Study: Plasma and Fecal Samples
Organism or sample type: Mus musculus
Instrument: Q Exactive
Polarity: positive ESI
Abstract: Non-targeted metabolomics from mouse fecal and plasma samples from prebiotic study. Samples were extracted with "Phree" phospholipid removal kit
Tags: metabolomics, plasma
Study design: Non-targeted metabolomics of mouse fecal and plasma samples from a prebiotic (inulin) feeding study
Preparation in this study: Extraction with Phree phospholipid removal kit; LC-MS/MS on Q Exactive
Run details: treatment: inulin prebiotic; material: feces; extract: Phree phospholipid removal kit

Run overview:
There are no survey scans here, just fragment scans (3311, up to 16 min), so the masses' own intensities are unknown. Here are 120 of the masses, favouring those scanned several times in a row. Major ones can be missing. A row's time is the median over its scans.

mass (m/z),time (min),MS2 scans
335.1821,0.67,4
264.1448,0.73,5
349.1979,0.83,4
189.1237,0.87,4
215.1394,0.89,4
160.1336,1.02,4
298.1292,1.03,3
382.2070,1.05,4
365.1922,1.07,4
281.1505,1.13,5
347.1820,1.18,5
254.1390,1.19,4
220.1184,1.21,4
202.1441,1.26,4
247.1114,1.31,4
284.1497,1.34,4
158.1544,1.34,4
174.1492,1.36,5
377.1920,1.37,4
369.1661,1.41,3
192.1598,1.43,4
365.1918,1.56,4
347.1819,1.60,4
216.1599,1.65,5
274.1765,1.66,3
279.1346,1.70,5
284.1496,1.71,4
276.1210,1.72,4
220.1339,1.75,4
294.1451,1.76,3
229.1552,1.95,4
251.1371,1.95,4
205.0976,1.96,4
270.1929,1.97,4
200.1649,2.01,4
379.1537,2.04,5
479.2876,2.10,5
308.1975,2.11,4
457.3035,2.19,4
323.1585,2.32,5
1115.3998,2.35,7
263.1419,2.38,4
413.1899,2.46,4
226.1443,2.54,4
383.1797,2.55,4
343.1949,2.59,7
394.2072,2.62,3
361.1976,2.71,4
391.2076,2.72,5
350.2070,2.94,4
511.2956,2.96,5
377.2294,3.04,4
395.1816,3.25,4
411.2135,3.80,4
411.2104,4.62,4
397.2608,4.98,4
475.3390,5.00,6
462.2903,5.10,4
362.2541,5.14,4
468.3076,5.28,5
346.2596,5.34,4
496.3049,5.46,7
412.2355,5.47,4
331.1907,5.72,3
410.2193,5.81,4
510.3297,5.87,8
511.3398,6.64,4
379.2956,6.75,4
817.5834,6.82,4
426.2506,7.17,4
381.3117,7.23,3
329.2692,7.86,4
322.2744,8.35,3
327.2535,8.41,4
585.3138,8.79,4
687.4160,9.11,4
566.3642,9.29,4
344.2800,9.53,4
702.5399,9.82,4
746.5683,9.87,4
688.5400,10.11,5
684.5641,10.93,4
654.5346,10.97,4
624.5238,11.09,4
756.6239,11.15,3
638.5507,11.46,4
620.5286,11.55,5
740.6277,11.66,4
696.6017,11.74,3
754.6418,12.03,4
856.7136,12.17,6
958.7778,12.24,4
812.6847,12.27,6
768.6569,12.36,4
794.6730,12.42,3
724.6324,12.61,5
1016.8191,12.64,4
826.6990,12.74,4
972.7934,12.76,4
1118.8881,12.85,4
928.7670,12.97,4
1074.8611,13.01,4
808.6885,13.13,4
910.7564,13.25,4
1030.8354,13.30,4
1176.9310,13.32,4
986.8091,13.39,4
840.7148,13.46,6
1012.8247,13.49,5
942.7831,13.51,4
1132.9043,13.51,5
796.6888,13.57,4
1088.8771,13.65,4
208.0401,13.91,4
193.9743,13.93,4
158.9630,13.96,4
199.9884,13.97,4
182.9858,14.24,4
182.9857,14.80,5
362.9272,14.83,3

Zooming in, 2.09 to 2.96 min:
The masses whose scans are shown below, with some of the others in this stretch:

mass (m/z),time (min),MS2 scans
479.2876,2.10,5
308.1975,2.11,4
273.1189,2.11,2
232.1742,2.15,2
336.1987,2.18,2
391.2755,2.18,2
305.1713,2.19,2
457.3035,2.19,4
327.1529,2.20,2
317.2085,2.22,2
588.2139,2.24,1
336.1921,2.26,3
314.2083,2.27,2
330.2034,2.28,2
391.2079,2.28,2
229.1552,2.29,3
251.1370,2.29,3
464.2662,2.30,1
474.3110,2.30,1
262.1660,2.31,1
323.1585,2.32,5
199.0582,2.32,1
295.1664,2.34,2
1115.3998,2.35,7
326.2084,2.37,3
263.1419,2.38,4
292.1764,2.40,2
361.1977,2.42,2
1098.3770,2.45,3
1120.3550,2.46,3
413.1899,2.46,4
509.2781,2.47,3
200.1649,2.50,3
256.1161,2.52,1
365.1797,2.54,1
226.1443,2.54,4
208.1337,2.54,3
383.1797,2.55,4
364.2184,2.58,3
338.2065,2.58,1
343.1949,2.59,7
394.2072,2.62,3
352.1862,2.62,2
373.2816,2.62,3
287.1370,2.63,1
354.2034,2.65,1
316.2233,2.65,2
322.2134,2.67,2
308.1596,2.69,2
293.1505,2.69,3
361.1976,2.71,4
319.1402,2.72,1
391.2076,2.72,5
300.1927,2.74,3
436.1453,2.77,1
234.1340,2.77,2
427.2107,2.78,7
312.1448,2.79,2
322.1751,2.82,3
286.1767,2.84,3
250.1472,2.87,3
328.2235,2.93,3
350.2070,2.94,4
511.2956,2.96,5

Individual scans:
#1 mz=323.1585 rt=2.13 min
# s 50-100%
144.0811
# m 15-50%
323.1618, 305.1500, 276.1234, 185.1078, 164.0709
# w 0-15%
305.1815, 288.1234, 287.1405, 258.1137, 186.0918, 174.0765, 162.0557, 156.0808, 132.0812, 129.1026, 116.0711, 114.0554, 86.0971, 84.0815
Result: Fragment formulas: 305.1500 C16H21N2O4+, 276.1234 C15H18NO4+, 164.0709 C9H10NO2+, 144.0811 C10H10N+. C16H23N2O5+; most likely C16H22N2O5 as [M+H]+. No structure assigned.
Structure candidates for C16H22N2O5 [M+H]+, most likely first:
  OCC1OC(O)C(NCCc2c[nH]c3ccccc23)C(O)C1O (in silico) (0.07)
  NCCc1cn(C2OC(CO)C(O)C(O)C2O)c2ccccc12 (0.06)
  OCC1OC(NCCc2c[nH]c3ccccc23)C(O)C(O)C1O (in silico) (0.03)
  something else (0.84)

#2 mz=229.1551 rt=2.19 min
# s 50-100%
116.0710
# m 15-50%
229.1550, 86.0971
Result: Assigned ions: 116.0710 C5H10NO2+, 86.0971 C5H12N+. C11H21N2O3+; most likely C11H20N2O3 as [M+H]+. No structure assigned.
Structure candidates for C11H20N2O3 [M+H]+, most likely first:
  H-Ile-Pro-OH, CCC(C)C(N)C(=O)N1CCCC1C(=O)O (0.29)
  Leucylproline, CC(C)CC(N)C(=O)N1CCCC1C(=O)O (0.17)
  something else (0.54)

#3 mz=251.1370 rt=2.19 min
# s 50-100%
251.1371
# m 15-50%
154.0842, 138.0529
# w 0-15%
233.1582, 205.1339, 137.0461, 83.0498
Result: Comes out with scan 2, and the two masses fit one molecule, C11H20N2O3, as [M+H]+ there and [M+Na]+ here. So this ion is probably C11H20N2NaO3+.
Structure candidates for C11H20N2O3 [M+Na]+, most likely first:
  Leucylproline, CC(C)CC(N)C(=O)N1CCCC1C(=O)O (0.20)
  H-Ile-Pro-OH, CCC(C)C(N)C(=O)N1CCCC1C(=O)O (0.13)
  Pro-ile, CCC(C)C(NC(=O)C1CCCN1)C(=O)O (0.05)
  something else (0.62)

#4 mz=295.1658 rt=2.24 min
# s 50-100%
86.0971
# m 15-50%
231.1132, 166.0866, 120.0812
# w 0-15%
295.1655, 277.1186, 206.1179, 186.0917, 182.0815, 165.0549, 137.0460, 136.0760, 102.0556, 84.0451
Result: [M+H]+ of C15H22N2O4; a weak lead is H-Leu-Tyr-OH, CC(C)CC(N)C(=O)NC(Cc1ccc(O)cc1)C(=O)O or something close to it.

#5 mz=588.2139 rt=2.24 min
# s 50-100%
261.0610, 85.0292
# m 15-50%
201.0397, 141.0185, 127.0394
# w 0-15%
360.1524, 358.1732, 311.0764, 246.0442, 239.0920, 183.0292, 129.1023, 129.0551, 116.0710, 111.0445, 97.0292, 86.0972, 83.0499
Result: Fragment formulas: 261.0610 C10H13O8+, 201.0397 C8H9O6+, 127.0394 C6H7O3+, 85.0292 C4H5O2+. C22H38NO17+; most likely C22H34O17 as [M+NH4]+. No structure assigned.

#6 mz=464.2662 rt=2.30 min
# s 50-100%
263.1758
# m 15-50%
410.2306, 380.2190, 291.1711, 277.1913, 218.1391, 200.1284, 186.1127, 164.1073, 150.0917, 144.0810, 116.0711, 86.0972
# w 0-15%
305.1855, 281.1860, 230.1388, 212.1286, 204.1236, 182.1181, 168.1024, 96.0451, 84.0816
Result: Fragments with one fitting formula: 144.0810 C10H10N+, 116.0711 C5H10NO2+, 96.0451 C5H6NO+, 86.0972 C5H12N+, 84.0816 C5H10N+. Commonly read as 86.0972 (leucine or isoleucine immonium), though other structures fit. No confident formula. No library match.

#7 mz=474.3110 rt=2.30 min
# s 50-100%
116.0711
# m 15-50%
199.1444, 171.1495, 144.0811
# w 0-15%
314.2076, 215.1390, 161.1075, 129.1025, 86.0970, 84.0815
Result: Fragments with one fitting formula: 144.0811 C10H10N+, 116.0711 C5H10NO2+. No confident formula. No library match.

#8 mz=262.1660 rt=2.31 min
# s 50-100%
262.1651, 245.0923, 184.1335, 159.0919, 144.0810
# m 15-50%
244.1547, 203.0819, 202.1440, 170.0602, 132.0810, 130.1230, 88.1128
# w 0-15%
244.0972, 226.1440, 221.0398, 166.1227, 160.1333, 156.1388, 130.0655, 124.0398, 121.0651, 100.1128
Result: Losses from the precursor: H2O to 244.1547, C2H4O2 to 202.1440, C5H8O4 to 130.1230. Fragments with one fitting formula: 159.0919 C10H11N2+, 156.1388 C9H18NO+, 130.1230 C7H16NO+, 100.1128 C6H14N+, 88.1128 C5H14N+. Commonly read as 159.0919 (tryptophan immonium), though other structures fit. No confident formula. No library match.

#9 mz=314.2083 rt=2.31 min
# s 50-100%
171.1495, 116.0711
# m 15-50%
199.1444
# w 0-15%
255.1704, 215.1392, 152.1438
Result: [M+H]+ of C15H27N3O4; a weak lead is Val-Val-Pro, CC(C)C(N)C(=O)NC(C(=O)N1CCCC1C(=O)O)C(C)C or something close to it.

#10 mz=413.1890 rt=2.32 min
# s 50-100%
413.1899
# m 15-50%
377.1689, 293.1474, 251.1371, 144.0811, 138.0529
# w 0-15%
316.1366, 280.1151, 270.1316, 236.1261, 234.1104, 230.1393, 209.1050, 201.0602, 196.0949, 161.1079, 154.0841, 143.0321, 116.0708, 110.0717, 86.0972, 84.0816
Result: Assigned product ions: 251.1371 C11H20N2NaO3+, 144.0811 C10H10N+. C17H30N2NaO8+; most likely C17H30N2O8 as [M+Na]+. No structure assigned. Likely class: Carboxylic acids and derivatives.

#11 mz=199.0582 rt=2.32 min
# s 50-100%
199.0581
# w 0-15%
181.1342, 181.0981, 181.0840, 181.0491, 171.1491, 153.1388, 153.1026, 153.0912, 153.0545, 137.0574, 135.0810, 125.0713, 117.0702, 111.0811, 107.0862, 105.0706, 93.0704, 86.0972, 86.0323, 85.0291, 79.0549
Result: Fragments with one fitting formula: 125.0713 C6H9N2O+, 85.0291 C4H5O2+. No confident formula. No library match.

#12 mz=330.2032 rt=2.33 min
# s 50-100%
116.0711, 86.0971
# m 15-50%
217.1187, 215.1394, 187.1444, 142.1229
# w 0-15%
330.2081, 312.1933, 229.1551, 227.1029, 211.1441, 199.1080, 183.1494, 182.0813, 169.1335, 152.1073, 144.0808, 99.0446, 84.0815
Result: Fragments: 217.1187 C9H17N2O4+, 187.1444 C9H19N2O2+, 116.0711 C5H10NO2+, 86.0971 C5H12N+. [M+H]+ of C15H27N3O5; a weak lead is Ile-Thr-Pro, CCC(C)C(N)C(=O)NC(C(=O)N1CCCC1C(=O)O)C(C)O or something close to it.
Structure candidates for C15H27N3O5 [M+H]+, most likely first:
  Ile-Thr-Pro, CCC(C)C(N)C(=O)NC(C(=O)N1CCCC1C(=O)O)C(C)O (0.25)
  Leu-Thr-Pro, CC(C)CC(N)C(=O)NC(C(=O)N1CCCC1C(=O)O)C(C)O (0.13)
  something else (0.62)

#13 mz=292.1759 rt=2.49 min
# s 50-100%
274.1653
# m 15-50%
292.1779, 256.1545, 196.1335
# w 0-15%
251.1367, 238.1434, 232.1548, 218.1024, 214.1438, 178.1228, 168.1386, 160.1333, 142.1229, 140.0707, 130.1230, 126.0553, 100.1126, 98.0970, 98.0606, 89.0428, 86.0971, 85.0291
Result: Fragment formulas: 274.1653 C13H24NO5+, 256.1545 C13H22NO4+, 196.1335 C11H18NO2+. C13H26NO6+; most likely C13H25NO6 as [M+H]+. No structure assigned.

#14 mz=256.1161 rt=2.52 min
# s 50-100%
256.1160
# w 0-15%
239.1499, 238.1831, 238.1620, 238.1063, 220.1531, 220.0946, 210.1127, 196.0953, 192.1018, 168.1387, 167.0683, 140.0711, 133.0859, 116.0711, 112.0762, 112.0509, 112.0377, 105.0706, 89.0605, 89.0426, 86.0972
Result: Fragments: 238.1063 C10H17NNaO4+, 196.0953 C8H15NNaO3+, 167.0683 C7H12NaO3+, 112.0377 C3H7NNaO2+. C10H19NNaO5+; most likely C10H19NO5 as [M+Na]+. No structure assigned.

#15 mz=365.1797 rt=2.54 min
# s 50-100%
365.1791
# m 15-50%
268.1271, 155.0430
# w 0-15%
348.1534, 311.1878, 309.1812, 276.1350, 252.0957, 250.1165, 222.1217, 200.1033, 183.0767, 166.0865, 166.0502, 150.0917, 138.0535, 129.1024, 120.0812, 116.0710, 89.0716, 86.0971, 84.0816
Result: Peaks explained: 268.1271 C10H19N3NaO4+, 155.0430 C4H8N2NaO3+. C15H26N4NaO5+; most likely C15H26N4O5 as [M+Na]+. No structure assigned.

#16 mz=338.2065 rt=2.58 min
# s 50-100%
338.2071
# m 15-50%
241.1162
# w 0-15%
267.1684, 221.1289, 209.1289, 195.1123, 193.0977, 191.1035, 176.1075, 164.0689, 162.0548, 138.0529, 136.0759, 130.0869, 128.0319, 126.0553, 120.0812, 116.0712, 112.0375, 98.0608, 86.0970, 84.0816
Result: C15H29N3NaO4+; most likely C15H29N3O4 as [M+Na]+. No structure assigned. Another ion of the same compound would help confirm this.

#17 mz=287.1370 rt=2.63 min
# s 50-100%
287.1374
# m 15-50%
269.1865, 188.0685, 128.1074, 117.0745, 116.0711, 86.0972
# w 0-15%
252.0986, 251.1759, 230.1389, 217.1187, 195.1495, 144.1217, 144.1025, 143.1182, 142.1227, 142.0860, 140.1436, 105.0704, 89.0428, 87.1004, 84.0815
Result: Peaks explained: 188.0685 C9H11NNaO2+, 116.0711 C5H10NO2+. C14H20N2NaO3+; most likely C14H20N2O3 as [M+Na]+. No structure assigned.

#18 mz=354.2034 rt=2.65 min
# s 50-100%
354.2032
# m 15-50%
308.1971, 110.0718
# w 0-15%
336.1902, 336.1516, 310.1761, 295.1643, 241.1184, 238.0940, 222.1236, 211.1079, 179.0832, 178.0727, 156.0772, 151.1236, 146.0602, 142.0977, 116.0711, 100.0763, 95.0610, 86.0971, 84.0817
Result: Fragment formulas: 308.1971 C16H26N3O3+, 110.0718 C5H8N3+. C17H28N3O5+; most likely C17H27N3O5 as [M+H]+. No structure assigned. Likely class: Carboxylic acids and derivatives.
Structure candidates for C17H27N3O5 [M+H]+, most likely first:
  O=C(O)CCCCCCCCCC(=O)NC(Cc1cnc[nH]1)C(=O)O (in silico) (0.20)
  CCCCCC1OC(O)CC1n1cnc(CC(NC(C)=O)C(=O)O)c1 (0.10)
  something else (0.70)

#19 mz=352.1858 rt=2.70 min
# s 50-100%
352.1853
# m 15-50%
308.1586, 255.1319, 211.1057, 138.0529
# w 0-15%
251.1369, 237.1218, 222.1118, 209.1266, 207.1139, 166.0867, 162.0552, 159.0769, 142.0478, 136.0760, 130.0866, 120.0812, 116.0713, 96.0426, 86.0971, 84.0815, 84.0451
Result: Assigned product ions: 308.1586 C13H23N3NaO4+, 255.1319 C10H20N2NaO4+, 211.1057 C8H16N2NaO3+, 138.0529 C5H9NNaO2+. C15H27N3NaO5+; most likely C15H27N3O5 as [M+Na]+. No structure assigned.

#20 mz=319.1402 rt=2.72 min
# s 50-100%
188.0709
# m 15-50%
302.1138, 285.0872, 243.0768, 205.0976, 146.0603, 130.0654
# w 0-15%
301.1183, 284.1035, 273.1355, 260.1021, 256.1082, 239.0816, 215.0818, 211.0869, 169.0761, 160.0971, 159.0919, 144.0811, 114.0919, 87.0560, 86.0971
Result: Assigned product ions: 302.1138 C15H16N3O4+, 188.0709 C11H10NO2+, 130.0654 C9H8N+. C15H19N4O4+; most likely C15H18N4O4 as [M+H]+. No structure assigned.
Structure candidates for C15H18N4O4 [M+H]+, most likely first:
  Asn-Trp, NC(=O)CC(N)C(=O)NC(Cc1c[nH]c2ccccc12)C(=O)O (0.49)
  something else (0.51)

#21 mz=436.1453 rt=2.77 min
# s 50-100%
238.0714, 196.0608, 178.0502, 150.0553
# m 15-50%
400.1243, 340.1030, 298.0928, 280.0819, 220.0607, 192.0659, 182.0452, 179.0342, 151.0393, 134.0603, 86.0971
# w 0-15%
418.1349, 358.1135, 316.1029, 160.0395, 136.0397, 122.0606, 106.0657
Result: Assigned ions: 238.0714 C11H12NO5+, 220.0607 C11H10NO4+, 196.0608 C9H10NO4+, 179.0342 C9H7O4+, 178.0502 C9H8NO3+, 150.0553 C8H8NO2+. Composition C17H26NO12+; not identified further.

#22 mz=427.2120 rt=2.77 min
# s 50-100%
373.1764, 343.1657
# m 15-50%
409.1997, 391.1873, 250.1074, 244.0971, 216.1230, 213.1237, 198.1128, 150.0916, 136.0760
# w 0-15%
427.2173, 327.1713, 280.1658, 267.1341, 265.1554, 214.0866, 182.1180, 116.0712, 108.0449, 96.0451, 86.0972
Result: Fragments with one fitting formula: 136.0760 C8H10NO+, 116.0712 C5H10NO2+, 108.0449 C6H6NO+, 96.0451 C5H6NO+, 86.0972 C5H12N+. Commonly read as 136.0760 (tyrosine immonium), though other structures fit. No confident formula. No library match.

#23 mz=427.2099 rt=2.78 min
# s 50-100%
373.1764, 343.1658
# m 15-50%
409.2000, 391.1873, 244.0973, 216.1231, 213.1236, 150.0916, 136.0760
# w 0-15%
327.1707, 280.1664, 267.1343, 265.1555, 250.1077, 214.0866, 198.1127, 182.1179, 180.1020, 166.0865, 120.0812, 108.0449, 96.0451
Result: Losses from the precursor: H2O to 409.2000. Fragment formulas: 373.1764 C20H25N2O5+, 343.1658 C19H23N2O4+, 150.0916 C9H12NO+. Tentative composition C20H31N2O8+.

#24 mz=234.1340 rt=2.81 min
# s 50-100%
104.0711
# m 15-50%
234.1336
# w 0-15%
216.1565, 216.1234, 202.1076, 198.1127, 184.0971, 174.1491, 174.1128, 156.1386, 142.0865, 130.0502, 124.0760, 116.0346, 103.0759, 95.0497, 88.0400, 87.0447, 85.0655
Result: Losses from the precursor: H2O to 216.1234, CH4O to 202.1076. Fragments: 216.1234 C10H18NO4+, 202.1076 C9H16NO4+, 104.0711 C4H10NO2+. [M+H]+ of C10H19NO5; best candidate, uncertain: Methyl pantothenate, COC(=O)CCNC(=O)C(O)C(C)(C)CO.
Structure candidates for C10H19NO5 [M+H]+, most likely first:
  Methyl pantothenate, COC(=O)CCNC(=O)C(O)C(C)(C)CO (0.64)
  something else (0.36)

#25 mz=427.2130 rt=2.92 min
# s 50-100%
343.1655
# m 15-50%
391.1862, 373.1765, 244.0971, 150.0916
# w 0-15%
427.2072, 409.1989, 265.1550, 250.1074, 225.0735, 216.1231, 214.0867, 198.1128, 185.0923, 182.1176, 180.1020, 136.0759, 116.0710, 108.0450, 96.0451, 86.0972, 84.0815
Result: Fragments with one fitting formula: 116.0710 C5H10NO2+, 108.0450 C6H6NO+, 96.0451 C5H6NO+, 86.0972 C5H12N+, 84.0815 C5H10N+. No confident formula. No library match.

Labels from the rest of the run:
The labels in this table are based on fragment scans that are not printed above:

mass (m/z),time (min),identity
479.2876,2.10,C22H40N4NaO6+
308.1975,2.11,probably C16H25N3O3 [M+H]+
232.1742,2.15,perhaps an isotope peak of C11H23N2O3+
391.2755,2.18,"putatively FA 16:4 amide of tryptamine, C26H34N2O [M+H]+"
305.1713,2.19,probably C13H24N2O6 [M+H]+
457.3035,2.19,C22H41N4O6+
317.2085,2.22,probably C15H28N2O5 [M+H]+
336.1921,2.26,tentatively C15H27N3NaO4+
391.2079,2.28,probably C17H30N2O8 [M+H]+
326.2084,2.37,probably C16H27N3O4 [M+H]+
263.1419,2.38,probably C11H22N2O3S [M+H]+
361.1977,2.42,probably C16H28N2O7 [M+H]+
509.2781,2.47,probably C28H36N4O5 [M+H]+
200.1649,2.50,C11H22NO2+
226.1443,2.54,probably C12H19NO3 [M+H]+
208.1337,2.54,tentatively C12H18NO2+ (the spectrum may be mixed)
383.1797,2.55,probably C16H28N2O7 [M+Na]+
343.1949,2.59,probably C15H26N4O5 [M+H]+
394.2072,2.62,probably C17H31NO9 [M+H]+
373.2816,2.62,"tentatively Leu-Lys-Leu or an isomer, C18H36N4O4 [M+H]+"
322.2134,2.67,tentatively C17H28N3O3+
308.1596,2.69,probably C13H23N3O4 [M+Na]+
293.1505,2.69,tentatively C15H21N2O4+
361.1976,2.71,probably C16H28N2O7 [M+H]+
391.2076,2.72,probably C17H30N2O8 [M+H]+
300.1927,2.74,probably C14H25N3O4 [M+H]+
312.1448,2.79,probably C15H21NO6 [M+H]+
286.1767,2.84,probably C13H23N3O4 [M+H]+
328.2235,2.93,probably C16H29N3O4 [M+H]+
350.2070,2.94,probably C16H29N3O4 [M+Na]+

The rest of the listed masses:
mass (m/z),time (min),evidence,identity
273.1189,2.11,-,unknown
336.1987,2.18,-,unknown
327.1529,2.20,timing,probably [M+Na]+ of the molecule that gives 305.1713 (C13H24N2O6)
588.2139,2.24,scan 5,probably C22H34O17 [M+NH4]+
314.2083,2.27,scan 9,"tentatively Val-Val-Pro or an isomer, C15H27N3O4 [M+H]+"
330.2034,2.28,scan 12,"tentatively Ile-Thr-Pro or an isomer, C15H27N3O5 [M+H]+"
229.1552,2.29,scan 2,probably C11H20N2O3 [M+H]+
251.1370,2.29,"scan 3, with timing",probably [M+Na]+ of the molecule that gives 229.1552 (C11H20N2O3)
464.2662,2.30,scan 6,unknown
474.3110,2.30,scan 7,unknown
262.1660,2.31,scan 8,unknown
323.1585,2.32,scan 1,probably C16H22N2O5 [M+H]+
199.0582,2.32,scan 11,unknown
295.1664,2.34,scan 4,"tentatively H-Leu-Tyr-OH or an isomer, C15H22N2O4 [M+H]+"
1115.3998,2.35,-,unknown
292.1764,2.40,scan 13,probably C13H25NO6 [M+H]+
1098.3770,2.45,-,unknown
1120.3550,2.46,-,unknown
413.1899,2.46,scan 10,probably C17H30N2O8 [M+Na]+
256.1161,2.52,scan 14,probably C10H19NO5 [M+Na]+
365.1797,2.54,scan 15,probably C15H26N4O5 [M+Na]+
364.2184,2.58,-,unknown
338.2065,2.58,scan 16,probably C15H29N3O4 [M+Na]+
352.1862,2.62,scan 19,probably C15H27N3O5 [M+Na]+
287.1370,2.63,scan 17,probably C14H20N2O3 [M+Na]+
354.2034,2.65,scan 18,probably C17H27N3O5 [M+H]+
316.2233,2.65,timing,probably [M+H]+ of the molecule that gives 338.2065 (C15H29N3O4)
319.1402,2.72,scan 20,probably C15H18N4O4 [M+H]+
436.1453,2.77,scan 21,C17H26NO12+
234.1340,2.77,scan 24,"tentatively Methyl pantothenate, C10H19NO5 [M+H]+"
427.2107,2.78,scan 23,tentatively C20H31N2O8+
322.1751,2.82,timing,probably [M+Na]+ of the molecule that gives 300.1927 (C14H25N3O4)
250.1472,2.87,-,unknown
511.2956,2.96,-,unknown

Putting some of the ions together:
- At 2.19 min, 2 masses probably come from one molecule, C13H24N2O6: 305.1713 [M+H]+ and 327.1529 [M+Na]+.
- At 2.29 min, 2 masses probably come from one molecule, C11H20N2O3: 229.1552 [M+H]+ and 251.1370 [M+Na]+.
- At 2.58 min, 2 masses probably come from one molecule, C15H29N3O4: 338.2065 [M+Na]+ and 316.2233 [M+H]+.
- At 2.74 min, 2 masses probably come from one molecule, C14H25N3O4: 300.1927 [M+H]+ and 322.1751 [M+Na]+.